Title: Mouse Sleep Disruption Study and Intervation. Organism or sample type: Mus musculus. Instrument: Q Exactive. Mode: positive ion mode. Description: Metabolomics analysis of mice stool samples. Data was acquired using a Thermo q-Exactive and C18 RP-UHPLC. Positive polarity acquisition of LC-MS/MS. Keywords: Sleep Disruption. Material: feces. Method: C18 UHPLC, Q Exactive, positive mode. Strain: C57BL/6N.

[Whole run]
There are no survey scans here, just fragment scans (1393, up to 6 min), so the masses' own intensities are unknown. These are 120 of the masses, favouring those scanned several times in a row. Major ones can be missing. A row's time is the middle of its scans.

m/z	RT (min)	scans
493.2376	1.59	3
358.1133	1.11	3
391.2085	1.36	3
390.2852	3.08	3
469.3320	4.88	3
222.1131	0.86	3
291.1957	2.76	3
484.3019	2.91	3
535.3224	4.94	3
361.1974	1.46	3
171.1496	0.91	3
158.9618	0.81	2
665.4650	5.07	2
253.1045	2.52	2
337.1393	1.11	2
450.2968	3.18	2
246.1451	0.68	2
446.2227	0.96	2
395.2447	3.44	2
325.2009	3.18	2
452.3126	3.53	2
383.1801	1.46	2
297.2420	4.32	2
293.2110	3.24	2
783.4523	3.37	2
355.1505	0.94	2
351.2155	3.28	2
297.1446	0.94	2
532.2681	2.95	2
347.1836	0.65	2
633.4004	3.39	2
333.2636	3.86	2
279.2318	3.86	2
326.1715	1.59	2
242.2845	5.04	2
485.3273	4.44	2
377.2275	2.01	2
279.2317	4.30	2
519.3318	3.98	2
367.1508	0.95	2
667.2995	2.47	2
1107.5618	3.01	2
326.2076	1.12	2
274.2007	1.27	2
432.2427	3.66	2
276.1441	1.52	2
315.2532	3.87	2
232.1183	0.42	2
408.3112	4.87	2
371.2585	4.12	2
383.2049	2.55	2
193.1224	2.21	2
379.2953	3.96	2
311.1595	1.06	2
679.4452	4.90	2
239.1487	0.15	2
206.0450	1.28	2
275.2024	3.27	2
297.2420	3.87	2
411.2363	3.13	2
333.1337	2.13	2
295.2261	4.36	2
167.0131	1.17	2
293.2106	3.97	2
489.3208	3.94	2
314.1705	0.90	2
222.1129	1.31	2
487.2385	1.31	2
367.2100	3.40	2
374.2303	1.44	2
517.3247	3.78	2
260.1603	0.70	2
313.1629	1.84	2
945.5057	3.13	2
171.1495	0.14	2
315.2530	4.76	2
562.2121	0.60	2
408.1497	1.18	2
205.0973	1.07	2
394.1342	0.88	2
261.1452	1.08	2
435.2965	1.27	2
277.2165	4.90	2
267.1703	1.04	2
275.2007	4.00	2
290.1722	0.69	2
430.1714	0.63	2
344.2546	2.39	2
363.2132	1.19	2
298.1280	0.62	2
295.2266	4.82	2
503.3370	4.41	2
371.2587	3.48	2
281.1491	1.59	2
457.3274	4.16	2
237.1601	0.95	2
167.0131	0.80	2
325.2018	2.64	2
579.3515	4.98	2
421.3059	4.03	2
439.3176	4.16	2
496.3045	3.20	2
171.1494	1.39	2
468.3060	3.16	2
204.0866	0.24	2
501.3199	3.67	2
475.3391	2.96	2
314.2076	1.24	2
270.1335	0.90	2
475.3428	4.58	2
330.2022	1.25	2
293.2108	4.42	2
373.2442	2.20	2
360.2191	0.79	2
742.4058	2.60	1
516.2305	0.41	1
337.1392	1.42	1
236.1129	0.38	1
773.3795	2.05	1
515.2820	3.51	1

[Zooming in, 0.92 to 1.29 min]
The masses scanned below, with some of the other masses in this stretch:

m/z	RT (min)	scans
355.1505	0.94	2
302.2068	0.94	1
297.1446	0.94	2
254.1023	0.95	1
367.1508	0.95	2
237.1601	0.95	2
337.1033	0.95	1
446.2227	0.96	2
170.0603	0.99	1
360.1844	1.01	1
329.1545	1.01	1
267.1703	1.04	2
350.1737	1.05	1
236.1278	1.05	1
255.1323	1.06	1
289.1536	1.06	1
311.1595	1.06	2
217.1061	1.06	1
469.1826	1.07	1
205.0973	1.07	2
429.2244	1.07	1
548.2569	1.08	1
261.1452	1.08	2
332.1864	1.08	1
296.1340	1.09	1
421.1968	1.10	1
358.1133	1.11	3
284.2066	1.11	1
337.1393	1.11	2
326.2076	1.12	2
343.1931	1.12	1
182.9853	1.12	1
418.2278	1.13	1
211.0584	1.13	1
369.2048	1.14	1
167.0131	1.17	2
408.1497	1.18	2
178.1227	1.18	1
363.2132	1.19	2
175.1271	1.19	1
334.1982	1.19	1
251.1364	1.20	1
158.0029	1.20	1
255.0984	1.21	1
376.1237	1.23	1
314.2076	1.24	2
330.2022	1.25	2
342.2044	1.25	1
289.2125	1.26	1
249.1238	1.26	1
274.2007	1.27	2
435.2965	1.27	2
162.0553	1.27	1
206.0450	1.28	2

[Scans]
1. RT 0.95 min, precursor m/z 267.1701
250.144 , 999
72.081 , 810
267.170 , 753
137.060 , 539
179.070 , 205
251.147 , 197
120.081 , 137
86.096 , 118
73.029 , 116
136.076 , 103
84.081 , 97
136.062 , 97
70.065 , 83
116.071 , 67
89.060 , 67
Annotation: The ion is C14H23N2O3+. Likely class: Phenols.
Peaks: 267.170 = C14H23N2O3+ precursor | 250.144 = C14H20NO3+ | 179.070 = C10H11O3+ | 137.060 = C8H9O2+ | 136.076 = C8H10NO+ | 120.081 = C8H10N+ | 116.071 = C5H10NO2+ | 86.096 = C5H12N+ | 84.081 = C5H10N+ | 73.029 = C3H5O2+ | 72.081 = C4H10N+ | 70.065 = C4H8N+

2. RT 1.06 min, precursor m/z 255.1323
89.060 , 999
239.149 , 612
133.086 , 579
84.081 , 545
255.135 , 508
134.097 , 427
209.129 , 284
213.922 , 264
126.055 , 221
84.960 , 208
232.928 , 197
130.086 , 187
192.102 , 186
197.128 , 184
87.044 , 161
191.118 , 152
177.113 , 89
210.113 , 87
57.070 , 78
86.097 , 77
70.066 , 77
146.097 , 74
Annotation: Low-mass fragments fit 146.097 C10H12N+, 134.097 C9H12N+, 89.060 C4H9O2+, 87.044 C4H7O2+, 86.097 C5H12N+, 84.081 C5H10N+, 70.066 C4H8N+, 57.070 C4H9+. Commonly read as 89.060 (polyethylene glycol unit), 84.081 (lysine or pipecolate immonium), though other structures fit. No formula scored well. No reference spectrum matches.

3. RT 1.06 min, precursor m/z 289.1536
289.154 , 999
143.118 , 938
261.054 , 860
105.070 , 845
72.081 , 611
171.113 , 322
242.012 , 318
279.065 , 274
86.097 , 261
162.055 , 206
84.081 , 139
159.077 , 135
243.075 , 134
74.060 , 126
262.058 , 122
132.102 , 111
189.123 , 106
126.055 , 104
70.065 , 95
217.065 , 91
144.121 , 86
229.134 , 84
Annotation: Ion formula probably C14H22N2NaO3+. Another ion of the same compound would help confirm this.
Peaks: 289.154 = C14H22N2NaO3+ precursor | 229.134 = C14H17N2O+ | 189.123 = C8H17N2O3+ | 171.113 = C8H15N2O2+ | 162.055 = C9H8NO2+ | 159.077 = C6H11N2O3+ | 143.118 = C7H15N2O+ | 132.102 = C6H14NO2+ | 126.055 = C6H8NO2+ | 105.070 = C8H9+ | 86.097 = C5H12N+ | 84.081 = C5H10N+ | 74.060 = C3H8NO+ | 72.081 = C4H10N+ | 70.065 = C4H8N+

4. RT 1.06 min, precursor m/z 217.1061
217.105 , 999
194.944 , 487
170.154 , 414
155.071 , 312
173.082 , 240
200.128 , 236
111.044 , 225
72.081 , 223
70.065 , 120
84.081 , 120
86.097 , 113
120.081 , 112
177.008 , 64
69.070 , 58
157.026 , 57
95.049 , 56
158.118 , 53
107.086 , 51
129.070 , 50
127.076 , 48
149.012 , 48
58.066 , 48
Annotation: Low-mass fragments fit 155.071 C8H11O3+, 129.070 C10H9+, 127.076 C7H11O2+, 120.081 C8H10N+, 111.044 C6H7O2+, 107.086 C8H11+, 86.097 C5H12N+, 84.081 C5H10N+, 72.081 C4H10N+, 70.065 C4H8N+, 69.070 C5H9+, 58.066 C3H8N+. Commonly read as 120.081 (phenylalanine immonium), 86.097 (leucine or isoleucine immonium), 84.081 (lysine or pipecolate immonium), though other structures fit. No formula scored well. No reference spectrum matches.

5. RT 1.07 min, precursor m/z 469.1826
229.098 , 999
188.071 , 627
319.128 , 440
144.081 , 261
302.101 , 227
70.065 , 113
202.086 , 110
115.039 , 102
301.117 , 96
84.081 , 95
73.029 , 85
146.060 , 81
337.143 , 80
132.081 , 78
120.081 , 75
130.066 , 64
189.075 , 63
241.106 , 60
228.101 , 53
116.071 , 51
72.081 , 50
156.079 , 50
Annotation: Likely formula C21H28N2O10 ([M+H]+, ion C21H29N2O10+).
Peaks: 319.128 = C16H19N2O5+ | 302.101 = C16H16NO5+ | 301.117 = C16H17N2O4+ | 229.098 = C13H13N2O2+ | 228.101 = C14H14NO2+ | 202.086 = C12H12NO2+ | 188.071 = C11H10NO2+ | 146.060 = C9H8NO+ | 144.081 = C10H10N+ | 132.081 = C9H10N+ | 130.066 = C9H8N+ | 120.081 = C8H10N+ | 116.071 = C5H10NO2+ | 115.039 = C5H7O3+ | 84.081 = C5H10N+ | 73.029 = C3H5O2+ | 72.081 = C4H10N+ | 70.065 = C4H8N+

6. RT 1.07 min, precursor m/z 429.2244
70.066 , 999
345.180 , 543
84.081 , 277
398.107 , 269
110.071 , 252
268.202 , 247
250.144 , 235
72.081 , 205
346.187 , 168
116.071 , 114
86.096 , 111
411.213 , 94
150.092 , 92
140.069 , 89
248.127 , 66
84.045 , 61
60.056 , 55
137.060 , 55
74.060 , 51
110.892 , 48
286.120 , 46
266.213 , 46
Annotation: Ion formula probably C20H33N2O8+. A better scan would help confirm this.
Peaks: 411.213 = C20H31N2O7+ | 346.187 = C16H28NO7+ | 345.180 = C19H25N2O4+ | 266.213 = C16H28NO2+ | 250.144 = C14H20NO3+ | 248.127 = C14H18NO3+ | 150.092 = C9H12NO+ | 137.060 = C8H9O2+ | 116.071 = C5H10NO2+ | 86.096 = C5H12N+ | 84.081 = C5H10N+ | 84.045 = C4H6NO+ | 74.060 = C3H8NO+ | 72.081 = C4H10N+ | 70.066 = C4H8N+
Chance of each structure for C20H32N2O8 [M+H]+: COc1cc(CCC(=O)NCCCCNCC(=O)C(O)C(O)C(O)CO)ccc1O (in silico) 0.14 | none of these 0.86

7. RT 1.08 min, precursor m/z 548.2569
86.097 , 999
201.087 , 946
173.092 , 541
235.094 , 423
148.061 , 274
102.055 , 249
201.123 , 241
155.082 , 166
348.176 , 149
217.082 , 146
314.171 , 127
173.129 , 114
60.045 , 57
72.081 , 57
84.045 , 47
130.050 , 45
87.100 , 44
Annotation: Likely formula C22H37N5O11 ([M+H]+, ion C22H38N5O11+). Likely class: Polypeptides.
Peaks: 348.176 = C14H26N3O7+ | 314.171 = C14H24N3O5+ | 235.094 = C8H15N2O6+ | 217.082 = C8H13N2O5+ | 201.123 = C9H17N2O3+ | 201.087 = C8H13N2O4+ | 173.129 = C8H17N2O2+ | 173.092 = C7H13N2O3+ | 155.082 = C7H11N2O2+ | 148.061 = C5H10NO4+ | 130.050 = C5H8NO3+ | 102.055 = C4H8NO2+ | 86.097 = C5H12N+ | 84.045 = C4H6NO+ | 72.081 = C4H10N+ | 60.045 = C2H6NO+

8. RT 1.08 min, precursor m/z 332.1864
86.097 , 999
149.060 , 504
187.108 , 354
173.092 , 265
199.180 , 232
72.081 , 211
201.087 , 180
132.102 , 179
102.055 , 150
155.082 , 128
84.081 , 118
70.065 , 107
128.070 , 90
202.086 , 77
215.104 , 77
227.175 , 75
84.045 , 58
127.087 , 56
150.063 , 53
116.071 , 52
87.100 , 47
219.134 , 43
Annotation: Low-mass fragments fit 116.071 C5H10NO2+, 102.055 C4H8NO2+, 86.097 C5H12N+, 84.081 C5H10N+, 84.045 C4H6NO+, 72.081 C4H10N+, 70.065 C4H8N+. Commonly read as 86.097 (leucine or isoleucine immonium), though other structures fit. No formula scored well. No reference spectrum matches.

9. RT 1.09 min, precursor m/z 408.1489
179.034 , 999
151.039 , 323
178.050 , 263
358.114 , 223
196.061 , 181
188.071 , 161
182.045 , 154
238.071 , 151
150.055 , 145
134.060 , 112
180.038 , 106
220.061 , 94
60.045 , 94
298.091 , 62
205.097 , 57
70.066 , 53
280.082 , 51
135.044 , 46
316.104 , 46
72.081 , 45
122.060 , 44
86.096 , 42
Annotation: Likely formula C16H25NO11 ([M+H]+, ion C16H26NO11+).
Peaks: 358.114 = C15H20NO9+ | 316.104 = C13H18NO8+ | 298.091 = C13H16NO7+ | 280.082 = C13H14NO6+ | 220.061 = C11H10NO4+ | 196.061 = C9H10NO4+ | 188.071 = C11H10NO2+ | 182.045 = C8H8NO4+ | 179.034 = C9H7O4+ | 178.050 = C9H8NO3+ | 151.039 = C8H7O3+ | 150.055 = C8H8NO2+ | 135.044 = C8H7O2+ | 134.060 = C8H8NO+ | 122.060 = C7H8NO+ | 86.096 = C5H12N+ | 72.081 = C4H10N+ | 70.066 = C4H8N+ | 60.045 = C2H6NO+
Chance of each structure for C16H25NO11 [M+H]+: COC1(C(=O)O)CC(O)C(NC(C)=O)C(C(OC(C)=O)C(O)COC(C)=O)O1 (in silico) 0.08 | COC1(C(=O)O)CC(OC(C)=O)C(NC(C)=O)C(C(O)C(O)COC(C)=O)O1 0.04 | none of these 0.88

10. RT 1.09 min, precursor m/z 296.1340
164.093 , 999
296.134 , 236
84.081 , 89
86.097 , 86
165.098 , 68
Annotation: Tentatively N6,N6-Dimethyladenosine, CN(C)c1ncnc2c1ncn2C1OC(CO)C(O)C1O or a related isomer (C12H17N5O4, [M+H]+). Likely class: Purine nucleosides.
Peaks: 296.134 = C12H18N5O4+ precursor | 164.093 = C7H10N5+ | 86.097 = C5H12N+ | 84.081 = C5H10N+

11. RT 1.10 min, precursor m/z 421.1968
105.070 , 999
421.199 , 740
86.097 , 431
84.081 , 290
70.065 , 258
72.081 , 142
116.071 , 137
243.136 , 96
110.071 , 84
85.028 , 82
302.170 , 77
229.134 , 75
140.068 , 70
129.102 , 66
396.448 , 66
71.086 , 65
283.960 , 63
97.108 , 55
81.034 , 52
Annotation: Low-mass fragments fit 116.071 C5H10NO2+, 110.071 C5H8N3+, 105.070 C8H9+, 86.097 C5H12N+, 85.028 C4H5O2+, 84.081 C5H10N+, 72.081 C4H10N+, 71.086 C5H11+, 70.065 C4H8N+. Commonly read as 86.097 (leucine or isoleucine immonium), 84.081 (lysine or pipecolate immonium), 70.065 (proline immonium), though other structures fit. No formula scored well. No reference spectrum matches.

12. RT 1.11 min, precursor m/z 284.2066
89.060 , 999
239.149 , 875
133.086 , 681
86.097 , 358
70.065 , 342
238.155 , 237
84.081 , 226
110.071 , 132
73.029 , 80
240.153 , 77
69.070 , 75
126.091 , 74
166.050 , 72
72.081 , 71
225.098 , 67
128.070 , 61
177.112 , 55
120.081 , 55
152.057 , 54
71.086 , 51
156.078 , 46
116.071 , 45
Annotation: The ion is C12H30NO6+. Likely class: Organooxygen compounds. A better scan would help confirm this.
Peaks: 239.149 = C10H23O6+ | 133.086 = C6H13O3+ | 89.060 = C4H9O2+ | 73.029 = C3H5O2+ | 71.086 = C5H11+ | 69.070 = C5H9+

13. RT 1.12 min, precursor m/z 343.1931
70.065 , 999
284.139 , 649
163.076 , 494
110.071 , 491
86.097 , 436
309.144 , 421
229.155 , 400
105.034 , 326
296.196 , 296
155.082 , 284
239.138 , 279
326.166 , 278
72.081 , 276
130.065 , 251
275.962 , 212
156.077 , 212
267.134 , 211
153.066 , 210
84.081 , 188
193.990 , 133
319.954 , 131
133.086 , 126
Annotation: Neutral losses: NH3 to 326.166. Low-mass fragments fit 130.065 C9H8N+, 110.071 C5H8N3+, 86.097 C5H12N+, 84.081 C5H10N+, 72.081 C4H10N+, 70.065 C4H8N+. Commonly read as 130.065 (indole methylene), 110.071 (histidine immonium), 86.097 (leucine or isoleucine immonium), though other structures fit. No formula scored well. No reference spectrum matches.

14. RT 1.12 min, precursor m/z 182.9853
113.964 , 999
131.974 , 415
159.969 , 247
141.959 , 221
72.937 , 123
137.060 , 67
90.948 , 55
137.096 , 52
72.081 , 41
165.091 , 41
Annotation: Likely inorganic or metal-containing ion.

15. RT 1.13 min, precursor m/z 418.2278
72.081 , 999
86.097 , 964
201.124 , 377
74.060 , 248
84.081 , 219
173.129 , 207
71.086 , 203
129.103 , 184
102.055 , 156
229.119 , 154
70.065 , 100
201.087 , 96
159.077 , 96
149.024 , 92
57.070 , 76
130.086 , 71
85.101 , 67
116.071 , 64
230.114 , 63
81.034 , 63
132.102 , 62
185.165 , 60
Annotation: Ion formula probably C17H32N5O7+. A better scan would help confirm this.
Peaks: 230.114 = C9H16N3O4+ | 229.119 = C10H17N2O4+ | 201.124 = C9H17N2O3+ | 201.087 = C8H13N2O4+ | 185.165 = C10H21N2O+ | 173.129 = C8H17N2O2+ | 159.077 = C6H11N2O3+ | 149.024 = C8H5O3+ | 132.102 = C6H14NO2+ | 130.086 = C6H12NO2+ | 129.103 = C6H13N2O+ | 116.071 = C5H10NO2+ | 102.055 = C4H8NO2+ | 86.097 = C5H12N+ | 85.101 = C6H13+ | 84.081 = C5H10N+ | 81.034 = C5H5O+ | 74.060 = C3H8NO+ | 72.081 = C4H10N+ | 71.086 = C5H11+ | 70.065 = C4H8N+ | 57.070 = C4H9+

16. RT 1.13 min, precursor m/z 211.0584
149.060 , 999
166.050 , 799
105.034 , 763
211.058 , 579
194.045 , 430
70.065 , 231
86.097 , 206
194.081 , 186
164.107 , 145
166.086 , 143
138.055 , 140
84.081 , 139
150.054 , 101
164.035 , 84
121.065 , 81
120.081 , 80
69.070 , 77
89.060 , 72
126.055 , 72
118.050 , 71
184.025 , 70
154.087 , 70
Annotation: Low-mass fragments fit 138.055 C7H8NO2+, 118.050 C4H8NO3+, 89.060 C4H9O2+, 69.070 C5H9+. No formula scored well. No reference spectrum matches.

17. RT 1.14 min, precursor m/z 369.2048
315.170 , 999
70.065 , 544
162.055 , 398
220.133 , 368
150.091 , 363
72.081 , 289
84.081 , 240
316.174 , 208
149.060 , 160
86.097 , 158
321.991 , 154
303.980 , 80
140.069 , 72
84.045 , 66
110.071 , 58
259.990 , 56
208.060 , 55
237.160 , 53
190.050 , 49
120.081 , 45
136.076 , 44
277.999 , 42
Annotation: Low-mass fragments fit 86.097 C5H12N+, 84.081 C5H10N+, 84.045 C4H6NO+, 72.081 C4H10N+, 70.065 C4H8N+. Commonly read as 86.097 (leucine or isoleucine immonium), 84.081 (lysine or pipecolate immonium), 70.065 (proline immonium), though other structures fit. No formula scored well. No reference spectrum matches.

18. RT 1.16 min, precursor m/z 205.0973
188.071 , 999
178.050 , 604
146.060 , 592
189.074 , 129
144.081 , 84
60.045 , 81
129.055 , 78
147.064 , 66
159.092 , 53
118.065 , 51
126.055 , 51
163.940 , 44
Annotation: Likely Tryptophan, NC(Cc1c[nH]c2ccccc12)C(=O)O (C11H12N2O2, [M+H]+).
Peaks: 188.071 = C11H10NO2+ | 159.092 = C10H11N2+ tryptophan immonium | 146.060 = C9H8NO+ | 144.081 = C10H10N+ | 126.055 = C6H8NO2+ | 118.065 = C8H8N+ from *c1c[nH]c2ccccc12 | 60.045 = C2H6NO+
Chance of each structure for C11H12N2O2 [M+H]+: Tryptophan, NC(Cc1c[nH]c2ccccc12)C(=O)O 0.87 | none of these 0.13

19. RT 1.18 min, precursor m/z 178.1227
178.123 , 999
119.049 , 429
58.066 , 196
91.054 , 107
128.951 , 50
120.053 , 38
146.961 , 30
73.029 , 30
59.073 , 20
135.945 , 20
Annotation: Tentatively trimethyl(phenacyl)azanium, C[N+](C)(C)CC(=O)c1ccccc1 or a related isomer (C11H16NO, [M]+).
Peaks: 178.123 = C11H16NO+ precursor | 119.049 = C8H7O+ | 91.054 = C7H7+ | 58.066 = C3H8N+
Chance of each structure for C11H16NO [M]+: trimethyl(phenacyl)azanium, C[N+](C)(C)CC(=O)c1ccccc1 0.44 | none of these 0.56

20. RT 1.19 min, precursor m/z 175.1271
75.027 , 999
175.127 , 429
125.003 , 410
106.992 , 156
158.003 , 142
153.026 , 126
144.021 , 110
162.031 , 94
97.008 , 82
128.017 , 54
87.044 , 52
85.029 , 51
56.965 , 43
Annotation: Ion formula probably C8H19N2S+.
Peaks: 175.127 = C8H19N2S+ precursor | 75.027 = C3H7S+
Chance of each structure for C8H18N2S [M+H]+: N-(2-methylsulfanylethyl)piperidin-4-amine, CSCCNC1CCNCC1 0.39 | none of these 0.61

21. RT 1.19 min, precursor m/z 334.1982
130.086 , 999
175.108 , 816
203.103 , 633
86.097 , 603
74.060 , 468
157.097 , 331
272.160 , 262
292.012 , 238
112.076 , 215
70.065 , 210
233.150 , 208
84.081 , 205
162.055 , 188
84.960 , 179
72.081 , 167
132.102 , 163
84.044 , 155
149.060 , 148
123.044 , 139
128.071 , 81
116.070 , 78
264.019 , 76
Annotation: Tentatively Thr-Thr-Leu, CC(C)CC(NC(=O)C(NC(=O)C(N)C(C)O)C(C)O)C(=O)O or a related isomer (C14H27N3O6, [M+H]+).
Peaks: 272.160 = C12H22N3O4+ | 233.150 = C10H21N2O4+ | 203.103 = C8H15N2O4+ | 175.108 = C7H15N2O3+ | 162.055 = C9H8NO2+ | 157.097 = C7H13N2O2+ | 149.060 = C9H9O2+ | 132.102 = C6H14NO2+ | 130.086 = C6H12NO2+ | 128.071 = C6H10NO2+ | 123.044 = C7H7O2+ | 116.070 = C5H10NO2+ | 112.076 = C6H10NO+ | 86.097 = C5H12N+ | 84.081 = C5H10N+ | 84.044 = C4H6NO+ | 74.060 = C3H8NO+ | 72.081 = C4H10N+ | 70.065 = C4H8N+
Chance of each structure for C14H27N3O6 [M+H]+: Thr-Thr-Leu, CC(C)CC(NC(=O)C(NC(=O)C(N)C(C)O)C(C)O)C(=O)O 0.15 | Thr-Thr-Ile, CCC(C)C(NC(=O)C(NC(=O)C(N)C(C)O)C(C)O)C(=O)O 0.11 | none of these 0.74

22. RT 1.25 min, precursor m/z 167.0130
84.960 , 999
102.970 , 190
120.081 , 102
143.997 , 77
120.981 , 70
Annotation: Probably not a sample metabolite as such: calcium adduct ion, CaC5H7N2O2+.

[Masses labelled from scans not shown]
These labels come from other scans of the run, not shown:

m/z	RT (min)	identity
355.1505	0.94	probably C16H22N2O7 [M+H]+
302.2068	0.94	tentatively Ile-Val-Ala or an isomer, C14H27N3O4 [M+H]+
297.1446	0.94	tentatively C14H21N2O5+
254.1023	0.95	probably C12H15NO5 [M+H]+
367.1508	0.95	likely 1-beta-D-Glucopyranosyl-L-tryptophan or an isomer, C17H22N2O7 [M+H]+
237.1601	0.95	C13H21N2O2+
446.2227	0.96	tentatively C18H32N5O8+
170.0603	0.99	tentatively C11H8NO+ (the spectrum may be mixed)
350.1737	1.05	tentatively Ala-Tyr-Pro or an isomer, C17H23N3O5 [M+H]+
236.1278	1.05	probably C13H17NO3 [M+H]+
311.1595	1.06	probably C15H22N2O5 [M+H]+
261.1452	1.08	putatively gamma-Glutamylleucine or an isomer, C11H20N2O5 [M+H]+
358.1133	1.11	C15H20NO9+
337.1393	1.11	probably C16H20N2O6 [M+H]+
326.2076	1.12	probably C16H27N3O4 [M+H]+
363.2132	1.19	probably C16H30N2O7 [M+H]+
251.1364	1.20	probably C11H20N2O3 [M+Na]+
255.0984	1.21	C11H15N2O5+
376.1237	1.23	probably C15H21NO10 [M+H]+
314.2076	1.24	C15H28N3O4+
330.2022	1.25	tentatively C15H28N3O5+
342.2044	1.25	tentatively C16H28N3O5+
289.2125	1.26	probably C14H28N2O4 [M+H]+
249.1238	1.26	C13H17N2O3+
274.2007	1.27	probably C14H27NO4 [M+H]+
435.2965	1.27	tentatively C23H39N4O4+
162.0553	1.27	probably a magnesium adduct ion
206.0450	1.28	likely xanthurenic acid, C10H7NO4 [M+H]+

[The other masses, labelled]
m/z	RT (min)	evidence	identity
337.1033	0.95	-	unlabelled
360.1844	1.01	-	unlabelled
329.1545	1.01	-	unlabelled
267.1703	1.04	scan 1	C14H23N2O3+
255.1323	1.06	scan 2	unlabelled
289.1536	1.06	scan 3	tentatively C14H22N2NaO3+
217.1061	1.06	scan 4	unlabelled
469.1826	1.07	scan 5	probably C21H28N2O10 [M+H]+
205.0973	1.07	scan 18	likely Tryptophan, C11H12N2O2 [M+H]+
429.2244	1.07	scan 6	tentatively C20H33N2O8+
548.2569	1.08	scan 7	probably C22H37N5O11 [M+H]+
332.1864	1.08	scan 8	unlabelled
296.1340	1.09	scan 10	tentatively N6,N6-Dimethyladenosine or an isomer, C12H17N5O4 [M+H]+
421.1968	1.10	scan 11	unlabelled
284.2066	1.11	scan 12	probably C12H30NO6+
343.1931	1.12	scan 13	unlabelled
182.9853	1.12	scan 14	probably an inorganic or metal-containing ion
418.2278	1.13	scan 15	tentatively C17H32N5O7+
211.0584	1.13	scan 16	unlabelled
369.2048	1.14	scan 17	unlabelled
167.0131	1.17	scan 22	probably a calcium adduct ion
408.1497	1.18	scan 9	probably C16H25NO11 [M+H]+
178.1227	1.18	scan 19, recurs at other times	tentatively trimethyl(phenacyl)azanium or an isomer, C11H16NO [M]+ (perhaps background, or a peak's tail)
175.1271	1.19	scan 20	tentatively C8H19N2S+
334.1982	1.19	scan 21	tentatively Thr-Thr-Leu or an isomer, C14H27N3O6 [M+H]+
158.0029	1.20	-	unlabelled